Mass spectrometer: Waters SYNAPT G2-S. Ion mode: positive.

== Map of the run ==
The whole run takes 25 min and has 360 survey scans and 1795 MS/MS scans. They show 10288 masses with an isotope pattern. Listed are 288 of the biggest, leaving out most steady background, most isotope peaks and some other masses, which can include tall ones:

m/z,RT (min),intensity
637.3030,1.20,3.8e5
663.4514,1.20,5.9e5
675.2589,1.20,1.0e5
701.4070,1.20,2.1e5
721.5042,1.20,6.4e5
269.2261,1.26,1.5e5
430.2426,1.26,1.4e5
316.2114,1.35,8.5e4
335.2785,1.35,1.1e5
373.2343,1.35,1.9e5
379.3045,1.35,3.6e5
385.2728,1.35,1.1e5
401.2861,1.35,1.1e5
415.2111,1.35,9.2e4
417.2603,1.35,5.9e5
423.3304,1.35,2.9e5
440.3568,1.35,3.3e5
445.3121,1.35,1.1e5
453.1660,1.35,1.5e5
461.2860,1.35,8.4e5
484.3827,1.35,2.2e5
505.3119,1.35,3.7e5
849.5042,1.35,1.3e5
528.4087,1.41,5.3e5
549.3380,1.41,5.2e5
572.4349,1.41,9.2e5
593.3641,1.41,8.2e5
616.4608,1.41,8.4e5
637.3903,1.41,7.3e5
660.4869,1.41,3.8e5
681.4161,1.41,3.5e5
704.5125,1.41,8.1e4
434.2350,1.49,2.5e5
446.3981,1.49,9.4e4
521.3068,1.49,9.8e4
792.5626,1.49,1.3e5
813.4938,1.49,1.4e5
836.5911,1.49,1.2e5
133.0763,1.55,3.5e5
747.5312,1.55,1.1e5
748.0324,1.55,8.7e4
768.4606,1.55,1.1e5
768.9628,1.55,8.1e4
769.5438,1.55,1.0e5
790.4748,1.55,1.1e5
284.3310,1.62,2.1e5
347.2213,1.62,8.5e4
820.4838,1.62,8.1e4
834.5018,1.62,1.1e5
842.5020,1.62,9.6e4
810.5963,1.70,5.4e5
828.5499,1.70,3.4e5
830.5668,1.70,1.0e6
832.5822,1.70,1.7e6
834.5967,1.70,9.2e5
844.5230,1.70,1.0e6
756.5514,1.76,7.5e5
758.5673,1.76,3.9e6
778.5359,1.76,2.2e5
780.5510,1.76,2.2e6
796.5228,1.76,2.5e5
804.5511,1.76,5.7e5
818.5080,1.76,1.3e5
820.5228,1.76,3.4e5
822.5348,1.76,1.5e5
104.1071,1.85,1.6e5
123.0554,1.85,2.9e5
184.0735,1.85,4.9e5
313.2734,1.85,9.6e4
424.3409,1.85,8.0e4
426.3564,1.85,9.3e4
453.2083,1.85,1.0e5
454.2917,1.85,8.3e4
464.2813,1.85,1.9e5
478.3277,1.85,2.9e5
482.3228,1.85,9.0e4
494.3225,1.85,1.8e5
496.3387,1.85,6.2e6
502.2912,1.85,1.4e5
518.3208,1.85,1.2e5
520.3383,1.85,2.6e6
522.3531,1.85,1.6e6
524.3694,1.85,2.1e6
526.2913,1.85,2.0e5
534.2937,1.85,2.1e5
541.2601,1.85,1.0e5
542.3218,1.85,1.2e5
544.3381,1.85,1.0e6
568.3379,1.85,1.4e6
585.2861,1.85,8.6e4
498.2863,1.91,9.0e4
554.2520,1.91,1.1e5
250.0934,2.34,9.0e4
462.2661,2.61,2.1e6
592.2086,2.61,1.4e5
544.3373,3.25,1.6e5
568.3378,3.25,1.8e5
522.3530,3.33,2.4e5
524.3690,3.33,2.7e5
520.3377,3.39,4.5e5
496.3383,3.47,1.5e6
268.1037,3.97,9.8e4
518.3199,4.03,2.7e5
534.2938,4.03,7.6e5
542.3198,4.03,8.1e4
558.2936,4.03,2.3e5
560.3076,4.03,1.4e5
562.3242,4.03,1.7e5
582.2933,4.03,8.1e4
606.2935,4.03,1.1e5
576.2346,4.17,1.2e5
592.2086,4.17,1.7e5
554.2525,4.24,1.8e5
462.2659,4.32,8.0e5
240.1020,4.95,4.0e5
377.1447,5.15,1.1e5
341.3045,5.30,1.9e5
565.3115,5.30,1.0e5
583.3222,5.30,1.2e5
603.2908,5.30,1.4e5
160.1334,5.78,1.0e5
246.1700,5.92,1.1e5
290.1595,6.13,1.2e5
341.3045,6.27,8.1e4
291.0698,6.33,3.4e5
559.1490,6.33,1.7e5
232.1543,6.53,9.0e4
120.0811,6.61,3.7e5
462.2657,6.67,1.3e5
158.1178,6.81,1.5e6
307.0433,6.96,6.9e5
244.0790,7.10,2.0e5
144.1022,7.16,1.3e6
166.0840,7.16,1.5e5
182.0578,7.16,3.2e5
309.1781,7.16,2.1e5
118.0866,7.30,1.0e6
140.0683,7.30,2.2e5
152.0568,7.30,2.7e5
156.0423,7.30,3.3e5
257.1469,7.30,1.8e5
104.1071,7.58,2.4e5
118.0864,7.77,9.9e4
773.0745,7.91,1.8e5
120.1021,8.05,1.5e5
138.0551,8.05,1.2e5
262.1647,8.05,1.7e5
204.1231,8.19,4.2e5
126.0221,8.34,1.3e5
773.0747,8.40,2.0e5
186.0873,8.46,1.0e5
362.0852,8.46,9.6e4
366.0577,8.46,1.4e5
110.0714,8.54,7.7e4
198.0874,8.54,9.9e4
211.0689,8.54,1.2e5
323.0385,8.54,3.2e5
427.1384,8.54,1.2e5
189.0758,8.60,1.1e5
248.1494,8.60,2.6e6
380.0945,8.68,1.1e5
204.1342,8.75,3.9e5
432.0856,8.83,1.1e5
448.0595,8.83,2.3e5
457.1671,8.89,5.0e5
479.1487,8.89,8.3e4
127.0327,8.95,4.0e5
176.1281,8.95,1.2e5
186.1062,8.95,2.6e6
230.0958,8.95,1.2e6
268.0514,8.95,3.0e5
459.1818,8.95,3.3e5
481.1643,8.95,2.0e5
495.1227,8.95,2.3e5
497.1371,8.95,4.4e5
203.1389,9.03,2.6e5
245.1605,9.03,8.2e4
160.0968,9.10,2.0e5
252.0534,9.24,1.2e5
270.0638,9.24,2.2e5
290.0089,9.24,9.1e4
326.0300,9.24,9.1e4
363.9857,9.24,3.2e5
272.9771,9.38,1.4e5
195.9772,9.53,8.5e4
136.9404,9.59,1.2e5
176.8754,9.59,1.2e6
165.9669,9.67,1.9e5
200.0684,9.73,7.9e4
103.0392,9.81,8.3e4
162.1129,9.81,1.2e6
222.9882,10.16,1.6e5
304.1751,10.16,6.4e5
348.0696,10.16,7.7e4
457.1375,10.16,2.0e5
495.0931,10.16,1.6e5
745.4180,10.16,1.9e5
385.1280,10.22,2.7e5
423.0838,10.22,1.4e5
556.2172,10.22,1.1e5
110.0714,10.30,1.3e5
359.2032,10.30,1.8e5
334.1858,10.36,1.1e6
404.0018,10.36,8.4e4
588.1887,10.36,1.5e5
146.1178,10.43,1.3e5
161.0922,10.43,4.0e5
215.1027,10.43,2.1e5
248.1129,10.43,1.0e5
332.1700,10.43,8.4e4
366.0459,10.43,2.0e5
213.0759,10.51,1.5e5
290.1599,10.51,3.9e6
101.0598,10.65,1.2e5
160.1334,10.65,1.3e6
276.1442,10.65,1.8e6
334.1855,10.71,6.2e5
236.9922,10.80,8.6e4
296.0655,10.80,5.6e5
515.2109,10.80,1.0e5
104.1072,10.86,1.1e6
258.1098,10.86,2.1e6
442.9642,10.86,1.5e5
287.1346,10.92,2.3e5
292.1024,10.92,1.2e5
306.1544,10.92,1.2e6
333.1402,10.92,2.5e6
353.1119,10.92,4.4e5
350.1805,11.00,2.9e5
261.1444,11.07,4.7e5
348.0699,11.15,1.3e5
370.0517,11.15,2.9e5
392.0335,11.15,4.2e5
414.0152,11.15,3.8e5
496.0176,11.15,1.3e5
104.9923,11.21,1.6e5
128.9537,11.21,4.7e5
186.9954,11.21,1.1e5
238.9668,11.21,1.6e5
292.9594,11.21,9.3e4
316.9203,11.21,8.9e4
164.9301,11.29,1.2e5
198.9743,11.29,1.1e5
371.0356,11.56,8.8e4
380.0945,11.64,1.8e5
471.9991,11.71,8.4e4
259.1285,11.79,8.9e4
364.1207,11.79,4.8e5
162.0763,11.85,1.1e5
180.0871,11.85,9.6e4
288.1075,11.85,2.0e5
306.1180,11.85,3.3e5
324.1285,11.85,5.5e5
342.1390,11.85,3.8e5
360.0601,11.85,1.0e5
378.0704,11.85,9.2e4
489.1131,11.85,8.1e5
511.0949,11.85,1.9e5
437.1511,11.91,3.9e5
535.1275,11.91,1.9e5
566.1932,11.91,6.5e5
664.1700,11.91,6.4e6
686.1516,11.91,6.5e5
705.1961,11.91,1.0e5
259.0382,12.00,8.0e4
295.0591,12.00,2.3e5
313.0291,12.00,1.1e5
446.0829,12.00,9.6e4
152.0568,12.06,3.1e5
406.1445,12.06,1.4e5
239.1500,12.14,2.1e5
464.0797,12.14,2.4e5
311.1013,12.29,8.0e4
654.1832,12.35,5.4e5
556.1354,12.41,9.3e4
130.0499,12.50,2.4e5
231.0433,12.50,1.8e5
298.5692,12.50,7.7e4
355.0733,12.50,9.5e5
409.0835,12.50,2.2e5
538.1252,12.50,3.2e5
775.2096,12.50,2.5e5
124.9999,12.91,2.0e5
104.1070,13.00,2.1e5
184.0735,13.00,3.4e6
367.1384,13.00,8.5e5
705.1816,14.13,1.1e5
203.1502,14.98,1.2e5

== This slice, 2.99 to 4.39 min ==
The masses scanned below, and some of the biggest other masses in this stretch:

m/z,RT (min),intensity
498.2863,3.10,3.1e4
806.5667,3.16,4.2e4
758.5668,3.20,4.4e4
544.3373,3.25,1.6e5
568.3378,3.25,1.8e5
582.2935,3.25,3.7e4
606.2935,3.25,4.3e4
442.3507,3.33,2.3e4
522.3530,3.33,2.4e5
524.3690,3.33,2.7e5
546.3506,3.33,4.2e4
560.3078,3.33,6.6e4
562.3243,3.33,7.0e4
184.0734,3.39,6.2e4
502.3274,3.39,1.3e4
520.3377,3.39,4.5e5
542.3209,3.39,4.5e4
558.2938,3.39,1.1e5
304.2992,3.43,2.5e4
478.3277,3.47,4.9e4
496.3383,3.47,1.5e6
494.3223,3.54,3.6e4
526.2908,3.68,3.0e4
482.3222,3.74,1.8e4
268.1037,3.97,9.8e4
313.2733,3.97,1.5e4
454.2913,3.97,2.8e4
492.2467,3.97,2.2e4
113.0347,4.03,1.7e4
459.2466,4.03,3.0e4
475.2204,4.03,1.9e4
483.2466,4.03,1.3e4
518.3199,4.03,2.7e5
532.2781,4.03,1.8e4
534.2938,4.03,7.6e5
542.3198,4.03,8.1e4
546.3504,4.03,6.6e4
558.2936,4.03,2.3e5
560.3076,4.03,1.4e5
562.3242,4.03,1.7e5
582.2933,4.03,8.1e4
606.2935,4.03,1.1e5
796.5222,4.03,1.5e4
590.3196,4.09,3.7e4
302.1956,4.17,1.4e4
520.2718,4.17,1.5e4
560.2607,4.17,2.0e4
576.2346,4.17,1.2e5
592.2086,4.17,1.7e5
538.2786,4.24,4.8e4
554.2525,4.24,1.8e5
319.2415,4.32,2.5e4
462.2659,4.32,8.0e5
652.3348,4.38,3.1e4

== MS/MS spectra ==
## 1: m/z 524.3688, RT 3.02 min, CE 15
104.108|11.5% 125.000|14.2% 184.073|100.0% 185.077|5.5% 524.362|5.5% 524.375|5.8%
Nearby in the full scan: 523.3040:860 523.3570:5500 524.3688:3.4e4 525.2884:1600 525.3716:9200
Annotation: lysophosphatidylcholine; LPC 18:0; C26H54NO7P; [M+H]+. The spectrum gives chain length, not branching or attachment site.
Peak formulas, by exact mass: 524.375 C26H55NO7P+ (precursor); 184.073 C5H15NO4P+; 125.000 C2H6O4P+; 104.108 C5H14NO+

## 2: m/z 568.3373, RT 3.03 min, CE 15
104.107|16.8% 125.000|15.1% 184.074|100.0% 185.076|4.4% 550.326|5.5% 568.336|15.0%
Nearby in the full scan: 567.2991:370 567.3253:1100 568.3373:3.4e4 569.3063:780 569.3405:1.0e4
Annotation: Fragments are those of a lysophosphatidylcholine. Mass fits LPC 22:6, C30H50NO7P, as [M+H]+. The chain is known only by its carbons and double bonds.
Peak formulas, by exact mass: 568.336 C30H51NO7P+ (precursor); 184.074 C5H15NO4P+; 125.000 C2H6O4P+; 104.107 C5H14NO+

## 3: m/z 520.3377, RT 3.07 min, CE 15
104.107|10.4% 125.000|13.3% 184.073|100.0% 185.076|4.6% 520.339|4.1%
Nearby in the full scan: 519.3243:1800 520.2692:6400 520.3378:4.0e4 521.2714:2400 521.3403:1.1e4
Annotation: Fragments are those of a lysophosphatidylcholine. Mass fits LPC 18:2, C26H50NO7P, as [M+H]+. The chain is known only by its carbons and double bonds.
Peak formulas, by exact mass: 520.339 C26H51NO7P+ (precursor); 184.073 C5H15NO4P+; 125.000 C2H6O4P+; 104.107 C5H14NO+

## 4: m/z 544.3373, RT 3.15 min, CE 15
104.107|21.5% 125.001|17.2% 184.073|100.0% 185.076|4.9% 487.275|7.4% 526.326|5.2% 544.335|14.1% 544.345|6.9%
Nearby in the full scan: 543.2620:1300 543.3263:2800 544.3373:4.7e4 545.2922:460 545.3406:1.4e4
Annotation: LPC 20:4, C28H50NO7P, [M+H]+; lysophosphatidylcholine by its class-specific fragments. Double-bond position and branching are not determined.
Peak formulas, by exact mass: 544.345 C28H51NO7P+ (precursor); 544.335 C28H51NO7P+ (precursor); 184.073 C5H15NO4P+; 125.001 C2H6O4P+; 104.107 C5H14NO+

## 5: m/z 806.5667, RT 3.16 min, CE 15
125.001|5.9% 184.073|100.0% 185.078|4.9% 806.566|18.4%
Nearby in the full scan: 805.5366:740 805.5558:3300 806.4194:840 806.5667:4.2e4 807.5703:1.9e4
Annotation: C46H81NO8P+; most likely C46H80NO8P as [M+H]+. No structure assigned. Class: Glycerophospholipids.
Peak formulas, by exact mass: 806.566 C46H81NO8P+ (precursor); 184.073 C5H15NO4P+; 125.001 C2H6O4P+

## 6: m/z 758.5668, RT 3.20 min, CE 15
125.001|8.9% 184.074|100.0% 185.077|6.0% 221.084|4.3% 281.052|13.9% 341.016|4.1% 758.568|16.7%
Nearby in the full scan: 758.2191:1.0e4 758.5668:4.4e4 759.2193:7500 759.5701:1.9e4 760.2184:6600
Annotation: [M+H]+ of PC 34:2, C42H80NO8P (rule-based lipid annotation). Sum composition; the individual chains are not resolved.
Peak formulas, by exact mass: 758.568 C42H81NO8P+ (precursor); 184.074 C5H15NO4P+; 125.001 C2H6O4P+

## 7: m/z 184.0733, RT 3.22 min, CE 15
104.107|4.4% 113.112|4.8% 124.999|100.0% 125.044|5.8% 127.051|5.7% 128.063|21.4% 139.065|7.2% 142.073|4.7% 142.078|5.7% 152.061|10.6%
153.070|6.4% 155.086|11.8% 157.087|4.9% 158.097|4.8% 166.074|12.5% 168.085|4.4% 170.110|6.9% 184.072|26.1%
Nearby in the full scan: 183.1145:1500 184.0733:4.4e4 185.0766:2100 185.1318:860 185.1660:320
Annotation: Ion formula probably C5H15NO4P+. Possibly formed in the source.
Peak formulas, by exact mass: 184.072 C5H15NO4P+ (precursor); 124.999 C2H6O4P+; 104.107 C5H14NO+

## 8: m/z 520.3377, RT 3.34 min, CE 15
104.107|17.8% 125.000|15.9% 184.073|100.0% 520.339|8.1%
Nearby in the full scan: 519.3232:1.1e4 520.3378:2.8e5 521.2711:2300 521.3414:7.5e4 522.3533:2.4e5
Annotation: Lipid: LPC 18:2 (C26H50NO7P, [M+H]+).
Peak formulas, by exact mass: 520.339 C26H51NO7P+ (precursor); 184.073 C5H15NO4P+; 125.000 C2H6O4P+; 104.107 C5H14NO+

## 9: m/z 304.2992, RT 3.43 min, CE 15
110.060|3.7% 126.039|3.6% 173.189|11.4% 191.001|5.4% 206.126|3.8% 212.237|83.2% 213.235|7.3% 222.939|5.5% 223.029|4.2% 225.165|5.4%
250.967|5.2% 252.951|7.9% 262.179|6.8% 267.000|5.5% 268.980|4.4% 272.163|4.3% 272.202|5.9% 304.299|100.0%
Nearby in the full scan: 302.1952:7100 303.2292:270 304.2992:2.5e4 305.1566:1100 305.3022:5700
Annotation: [M]+ of C21H38N; a weak lead is Benzododecinium, CCCCCCCCCCCC[N+](C)(C)Cc1ccccc1 or something close to it. Class: Benzene and substituted derivatives.
Peak formulas, by exact mass: 304.299 C21H38N+ (precursor); 212.237 C14H30N+

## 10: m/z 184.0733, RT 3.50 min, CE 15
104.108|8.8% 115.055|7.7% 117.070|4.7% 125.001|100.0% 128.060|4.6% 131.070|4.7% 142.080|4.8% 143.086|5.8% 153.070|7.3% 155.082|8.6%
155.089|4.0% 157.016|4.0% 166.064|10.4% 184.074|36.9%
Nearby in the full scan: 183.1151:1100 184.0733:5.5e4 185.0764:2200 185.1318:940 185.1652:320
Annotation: Ion formula probably C5H15NO4P+. Possibly formed in the source.

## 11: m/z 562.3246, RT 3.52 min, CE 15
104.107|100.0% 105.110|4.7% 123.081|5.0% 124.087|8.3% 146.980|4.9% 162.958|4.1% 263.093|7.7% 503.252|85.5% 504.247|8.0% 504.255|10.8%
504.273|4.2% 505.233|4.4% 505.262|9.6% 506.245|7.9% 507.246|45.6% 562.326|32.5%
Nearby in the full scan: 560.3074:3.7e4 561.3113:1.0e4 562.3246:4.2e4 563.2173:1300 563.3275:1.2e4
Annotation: This mass peaks at the same time as that of scan 1, and together they fit one molecule, C26H54NO7P, as [M+H]+ there and [M+K]+ here. Tentatively the lipid LPC 18:0 (C26H54NO7P, [M+K]+). This scan alone may not settle the call.
Peak formulas, by exact mass: 562.326 C26H54KNO7P+ (precursor); 504.247 C22H44KNO7P+; 503.252 C23H45KO7P+; 123.081 C8H11O+; 104.107 C5H14NO+

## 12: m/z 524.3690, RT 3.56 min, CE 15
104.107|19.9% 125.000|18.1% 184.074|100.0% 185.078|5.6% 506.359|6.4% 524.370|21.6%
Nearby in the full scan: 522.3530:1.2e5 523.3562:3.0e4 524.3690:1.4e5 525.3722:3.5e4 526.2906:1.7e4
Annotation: Level 3: LPC 18:0 | C26H54NO7P | [M+H]+.
Peak formulas, by exact mass: 524.370 C26H55NO7P+ (precursor); 506.359 C26H53NO6P+; 184.074 C5H15NO4P+; 125.000 C2H6O4P+; 104.107 C5H14NO+

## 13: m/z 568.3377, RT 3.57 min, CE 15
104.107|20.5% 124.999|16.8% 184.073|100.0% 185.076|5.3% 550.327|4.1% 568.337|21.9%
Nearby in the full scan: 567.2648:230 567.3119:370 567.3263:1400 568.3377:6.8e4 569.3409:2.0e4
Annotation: Lipid: LPC 22:6 (C30H50NO7P, [M+H]+). Double-bond position and branching are not determined.
Peak formulas, by exact mass: 568.337 C30H51NO7P+ (precursor); 550.327 C30H49NO6P+; 184.073 C5H15NO4P+; 124.999 C2H6O4P+; 104.107 C5H14NO+

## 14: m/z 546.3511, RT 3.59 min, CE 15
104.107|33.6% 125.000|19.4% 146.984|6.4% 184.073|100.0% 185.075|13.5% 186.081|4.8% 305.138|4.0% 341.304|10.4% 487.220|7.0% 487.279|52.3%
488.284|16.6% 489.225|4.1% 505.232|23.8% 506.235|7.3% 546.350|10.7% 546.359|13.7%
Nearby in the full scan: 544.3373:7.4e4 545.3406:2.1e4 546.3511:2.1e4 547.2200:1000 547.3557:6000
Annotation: This mass peaks at the same time as that of scan 1, and together they fit one molecule, C26H54NO7P, as [M+H]+ there and [M+Na]+ here. The ion is then C26H54NNaO7P+.
Peak formulas, by exact mass: 546.359 C26H54NNaO7P+ (precursor); 546.350 C26H54NNaO7P+ (precursor); 487.279 C23H45NaO7P+; 146.984 C4H4O4P+; 104.107 C5H14NO+

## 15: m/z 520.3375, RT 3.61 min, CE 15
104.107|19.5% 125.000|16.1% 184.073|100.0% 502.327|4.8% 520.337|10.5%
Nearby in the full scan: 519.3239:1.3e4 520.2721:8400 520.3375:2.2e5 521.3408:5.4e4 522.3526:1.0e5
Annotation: Lipid: LPC 18:2 (C26H50NO7P, [M+H]+). Double-bond position and branching are not determined.
Peak formulas, by exact mass: 520.337 C26H51NO7P+ (precursor); 184.073 C5H15NO4P+; 125.000 C2H6O4P+; 104.107 C5H14NO+

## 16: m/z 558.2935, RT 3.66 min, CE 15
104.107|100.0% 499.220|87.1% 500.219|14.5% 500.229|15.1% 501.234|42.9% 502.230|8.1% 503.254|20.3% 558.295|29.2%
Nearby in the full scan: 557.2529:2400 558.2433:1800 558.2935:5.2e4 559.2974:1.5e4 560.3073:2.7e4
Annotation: This mass peaks at the same time as that of scan 3, and the two masses fit one molecule, C26H50NO7P, as [M+H]+ there and [M+K]+ here. Tentatively the lipid LPC 18:2 (C26H50NO7P, [M+K]+).
Peak formulas, by exact mass: 558.295 C26H50KNO7P+ (precursor); 503.254 C23H45KO7P+; 500.219 C22H40KNO7P+; 499.220 C23H41KO7P+; 104.107 C5H14NO+

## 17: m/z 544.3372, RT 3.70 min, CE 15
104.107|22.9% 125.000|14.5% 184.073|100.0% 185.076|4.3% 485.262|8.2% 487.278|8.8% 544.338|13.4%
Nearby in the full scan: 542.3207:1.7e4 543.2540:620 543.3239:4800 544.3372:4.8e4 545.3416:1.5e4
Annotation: Lipid LPC 20:4 (C28H50NO7P, [M+H]+); chains and positions are not fixed.
Peak formulas, by exact mass: 544.338 C28H51NO7P+ (precursor); 184.073 C5H15NO4P+; 125.000 C2H6O4P+; 104.107 C5H14NO+

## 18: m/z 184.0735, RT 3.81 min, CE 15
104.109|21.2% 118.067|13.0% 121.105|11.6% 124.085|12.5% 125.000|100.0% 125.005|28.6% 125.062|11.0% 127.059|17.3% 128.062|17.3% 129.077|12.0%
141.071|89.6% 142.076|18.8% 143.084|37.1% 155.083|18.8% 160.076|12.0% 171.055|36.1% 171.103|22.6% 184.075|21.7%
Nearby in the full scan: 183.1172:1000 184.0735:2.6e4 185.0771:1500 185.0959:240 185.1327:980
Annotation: Ion formula probably C5H15NO4P+. This scan alone may not settle the call. Some main peaks are unassigned, so the spectrum may be mixed.

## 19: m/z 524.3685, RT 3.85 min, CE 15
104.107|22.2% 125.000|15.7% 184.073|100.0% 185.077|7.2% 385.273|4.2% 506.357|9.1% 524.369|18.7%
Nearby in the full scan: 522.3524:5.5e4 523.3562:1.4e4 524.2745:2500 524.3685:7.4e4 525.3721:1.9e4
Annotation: [M+H]+ of LPC 18:0, C26H54NO7P (rule-based lipid annotation).
Peak formulas, by exact mass: 524.369 C26H55NO7P+ (precursor); 385.273 C18H42O6P+; 184.073 C5H15NO4P+; 125.000 C2H6O4P+; 104.107 C5H14NO+

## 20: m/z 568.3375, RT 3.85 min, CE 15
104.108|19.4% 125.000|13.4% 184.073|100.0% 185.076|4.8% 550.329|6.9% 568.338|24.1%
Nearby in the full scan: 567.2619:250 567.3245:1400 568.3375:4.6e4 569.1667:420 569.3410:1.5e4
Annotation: Fragments are those of a lysophosphatidylcholine. Mass fits LPC 22:6, C30H50NO7P, as [M+H]+.
Peak formulas, by exact mass: 568.338 C30H51NO7P+ (precursor); 550.329 C30H49NO6P+; 184.073 C5H15NO4P+; 125.000 C2H6O4P+; 104.108 C5H14NO+

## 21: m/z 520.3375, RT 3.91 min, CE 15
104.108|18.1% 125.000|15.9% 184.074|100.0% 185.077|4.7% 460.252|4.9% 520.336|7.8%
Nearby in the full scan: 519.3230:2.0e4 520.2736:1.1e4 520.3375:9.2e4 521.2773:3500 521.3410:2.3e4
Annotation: Lipid: LPC 18:2 (C26H50NO7P, [M+H]+). Double-bond position and branching are not determined.
Peak formulas, by exact mass: 520.336 C26H51NO7P+ (precursor); 184.074 C5H15NO4P+; 125.000 C2H6O4P+; 104.108 C5H14NO+

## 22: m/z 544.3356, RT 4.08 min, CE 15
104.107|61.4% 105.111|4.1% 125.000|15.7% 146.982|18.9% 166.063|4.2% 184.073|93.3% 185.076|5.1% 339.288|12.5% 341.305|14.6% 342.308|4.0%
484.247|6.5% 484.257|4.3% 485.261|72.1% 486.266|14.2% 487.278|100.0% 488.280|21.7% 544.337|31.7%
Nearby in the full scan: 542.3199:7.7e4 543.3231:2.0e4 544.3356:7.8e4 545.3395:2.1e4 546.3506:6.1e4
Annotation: Composition C28H51NO7P+; not identified further.

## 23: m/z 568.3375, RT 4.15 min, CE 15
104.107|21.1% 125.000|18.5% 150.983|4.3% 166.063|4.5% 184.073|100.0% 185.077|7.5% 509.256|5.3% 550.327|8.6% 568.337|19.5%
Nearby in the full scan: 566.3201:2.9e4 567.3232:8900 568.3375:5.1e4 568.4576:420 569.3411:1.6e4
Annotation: LPC 22:6, C30H50NO7P, [M+H]+ (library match). Double-bond position and branching are not determined. Belongs to lysophosphatidylcholine.
Peak formulas, by exact mass: 568.337 C30H51NO7P+ (precursor); 550.327 C30H49NO6P+; 184.073 C5H15NO4P+; 125.000 C2H6O4P+; 104.107 C5H14NO+

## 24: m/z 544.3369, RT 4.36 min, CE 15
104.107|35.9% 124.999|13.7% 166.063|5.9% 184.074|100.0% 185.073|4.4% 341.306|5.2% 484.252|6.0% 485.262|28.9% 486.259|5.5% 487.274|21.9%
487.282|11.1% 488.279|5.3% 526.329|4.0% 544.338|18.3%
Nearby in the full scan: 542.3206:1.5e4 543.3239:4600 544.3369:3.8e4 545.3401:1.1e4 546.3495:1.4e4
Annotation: Probably LPC 20:4, C28H50NO7P, as [M+H]+.
Peak formulas, by exact mass: 544.338 C28H51NO7P+ (precursor); 526.329 C28H49NO6P+; 487.282 C25H44O7P+; 341.306 C21H41O3+; 184.074 C5H15NO4P+; 166.063 C5H13NO3P+; 124.999 C2H6O4P+; 104.107 C5H14NO+

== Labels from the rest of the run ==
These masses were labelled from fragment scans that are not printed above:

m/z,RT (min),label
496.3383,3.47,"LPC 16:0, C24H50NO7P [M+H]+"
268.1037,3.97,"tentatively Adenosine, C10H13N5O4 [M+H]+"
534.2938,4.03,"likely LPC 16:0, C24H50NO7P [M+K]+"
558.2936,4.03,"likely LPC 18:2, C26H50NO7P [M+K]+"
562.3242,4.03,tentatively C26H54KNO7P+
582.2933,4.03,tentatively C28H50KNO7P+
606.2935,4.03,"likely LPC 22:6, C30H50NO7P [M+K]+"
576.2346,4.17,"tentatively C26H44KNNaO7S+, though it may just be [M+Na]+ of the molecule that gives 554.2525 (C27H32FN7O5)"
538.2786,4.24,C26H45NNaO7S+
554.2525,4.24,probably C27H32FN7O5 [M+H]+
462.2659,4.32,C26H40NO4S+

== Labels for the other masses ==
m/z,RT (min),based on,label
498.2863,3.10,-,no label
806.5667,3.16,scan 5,probably C46H80NO8P [M+H]+
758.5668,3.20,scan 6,"PC 34:2, C42H80NO8P [M+H]+"
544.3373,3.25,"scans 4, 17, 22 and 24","LPC 20:4, C28H50NO7P [M+H]+"
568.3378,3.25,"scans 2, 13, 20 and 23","LPC 22:6, C30H50NO7P [M+H]+"
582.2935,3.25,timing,probably [M+K]+ of the molecule that gives 544.3373 (LPC 20:4)
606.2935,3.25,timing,probably [M+K]+ of the molecule that gives 568.3378 (LPC 22:6)
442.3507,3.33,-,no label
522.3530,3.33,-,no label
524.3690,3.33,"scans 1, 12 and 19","LPC 18:0, C26H54NO7P [M+H]+"
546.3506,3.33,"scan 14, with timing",probably [M+Na]+ of the molecule that gives 524.3690 (LPC 18:0)
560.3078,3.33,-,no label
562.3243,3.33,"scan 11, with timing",probably [M+K]+ of the molecule that gives 524.3690 (LPC 18:0)
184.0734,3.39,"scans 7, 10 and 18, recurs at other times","tentatively C5H15NO4P+ (perhaps background, or a peak's tail)"
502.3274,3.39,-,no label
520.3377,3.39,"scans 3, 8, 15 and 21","LPC 18:2, C26H50NO7P [M+H]+"
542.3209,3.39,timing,probably [M+Na]+ of the molecule that gives 520.3377 (LPC 18:2)
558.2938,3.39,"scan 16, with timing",probably [M+K]+ of the molecule that gives 520.3377 (LPC 18:2)
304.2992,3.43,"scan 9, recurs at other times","tentatively Benzododecinium or an isomer, C21H38N [M]+, usually a lab contaminant (perhaps background, or a peak's tail)"
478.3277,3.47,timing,probably [M+H-H2O]+ of the molecule that gives 496.3383 (LPC 16:0)
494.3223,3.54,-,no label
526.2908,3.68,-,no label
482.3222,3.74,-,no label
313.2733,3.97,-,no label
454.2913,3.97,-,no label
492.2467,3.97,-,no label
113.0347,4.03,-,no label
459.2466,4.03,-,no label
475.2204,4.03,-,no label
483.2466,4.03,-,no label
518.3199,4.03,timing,probably [M+Na]+ of the molecule that gives 534.2938 (likely LPC 16:0)
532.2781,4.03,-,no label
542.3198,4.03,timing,probably [M+Na]+ of the molecule that gives 558.2936 (likely LPC 18:2)
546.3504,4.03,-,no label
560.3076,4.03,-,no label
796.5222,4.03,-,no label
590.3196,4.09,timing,probably [M+Na]+ of the molecule that gives 606.2935 (likely LPC 22:6)
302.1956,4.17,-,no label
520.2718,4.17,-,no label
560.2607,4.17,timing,probably [M+2Na-H]+ of the molecule that gives 538.2786 (C26H45NO7S)
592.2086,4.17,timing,probably [M+K]+ of the molecule that gives 554.2525 (C27H32FN7O5)
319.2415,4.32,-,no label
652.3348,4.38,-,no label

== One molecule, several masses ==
- At 3.25 min, 2 masses probably come from one molecule, LPC 22:6 (C30H50NO7P): 568.3378 [M+H]+ and 606.2935 [M+K]+.
- At 3.25 min, 2 masses probably come from one molecule, LPC 20:4 (C28H50NO7P): 544.3373 [M+H]+ and 582.2935 [M+K]+.
- At 3.33 min, 3 masses probably come from one molecule, LPC 18:0 (C26H54NO7P): 524.3690 [M+H]+, 546.3506 [M+Na]+ and 562.3243 [M+K]+.
- At 3.39 min, 3 masses probably come from one molecule, LPC 18:2 (C26H50NO7P): 520.3377 [M+H]+, 542.3209 [M+Na]+ and 558.2938 [M+K]+.
- At 3.47 min, 2 masses probably come from one molecule, LPC 16:0 (C24H50NO7P): 496.3383 [M+H]+ and 478.3277 [M+H-H2O]+.
- At 4.03 min, 2 masses probably come from one molecule, likely LPC 16:0 (C24H50NO7P): 534.2938 [M+K]+ and 518.3199 [M+Na]+.
- At 4.03 min, 2 masses probably come from one molecule, likely LPC 18:2 (C26H50NO7P): 558.2936 [M+K]+ and 542.3198 [M+Na]+.
- At 4.03 min, 2 masses probably come from one molecule, likely LPC 22:6 (C30H50NO7P): 606.2935 [M+K]+ and 590.3196 [M+Na]+.
- At 4.24 min, 2 masses probably come from one molecule, C27H32FN7O5: 554.2525 [M+H]+ and 592.2086 [M+K]+.
- At 4.24 min, 2 masses probably come from one molecule, C26H45NO7S: 538.2786 [M+Na]+ and 560.2607 [M+2Na-H]+.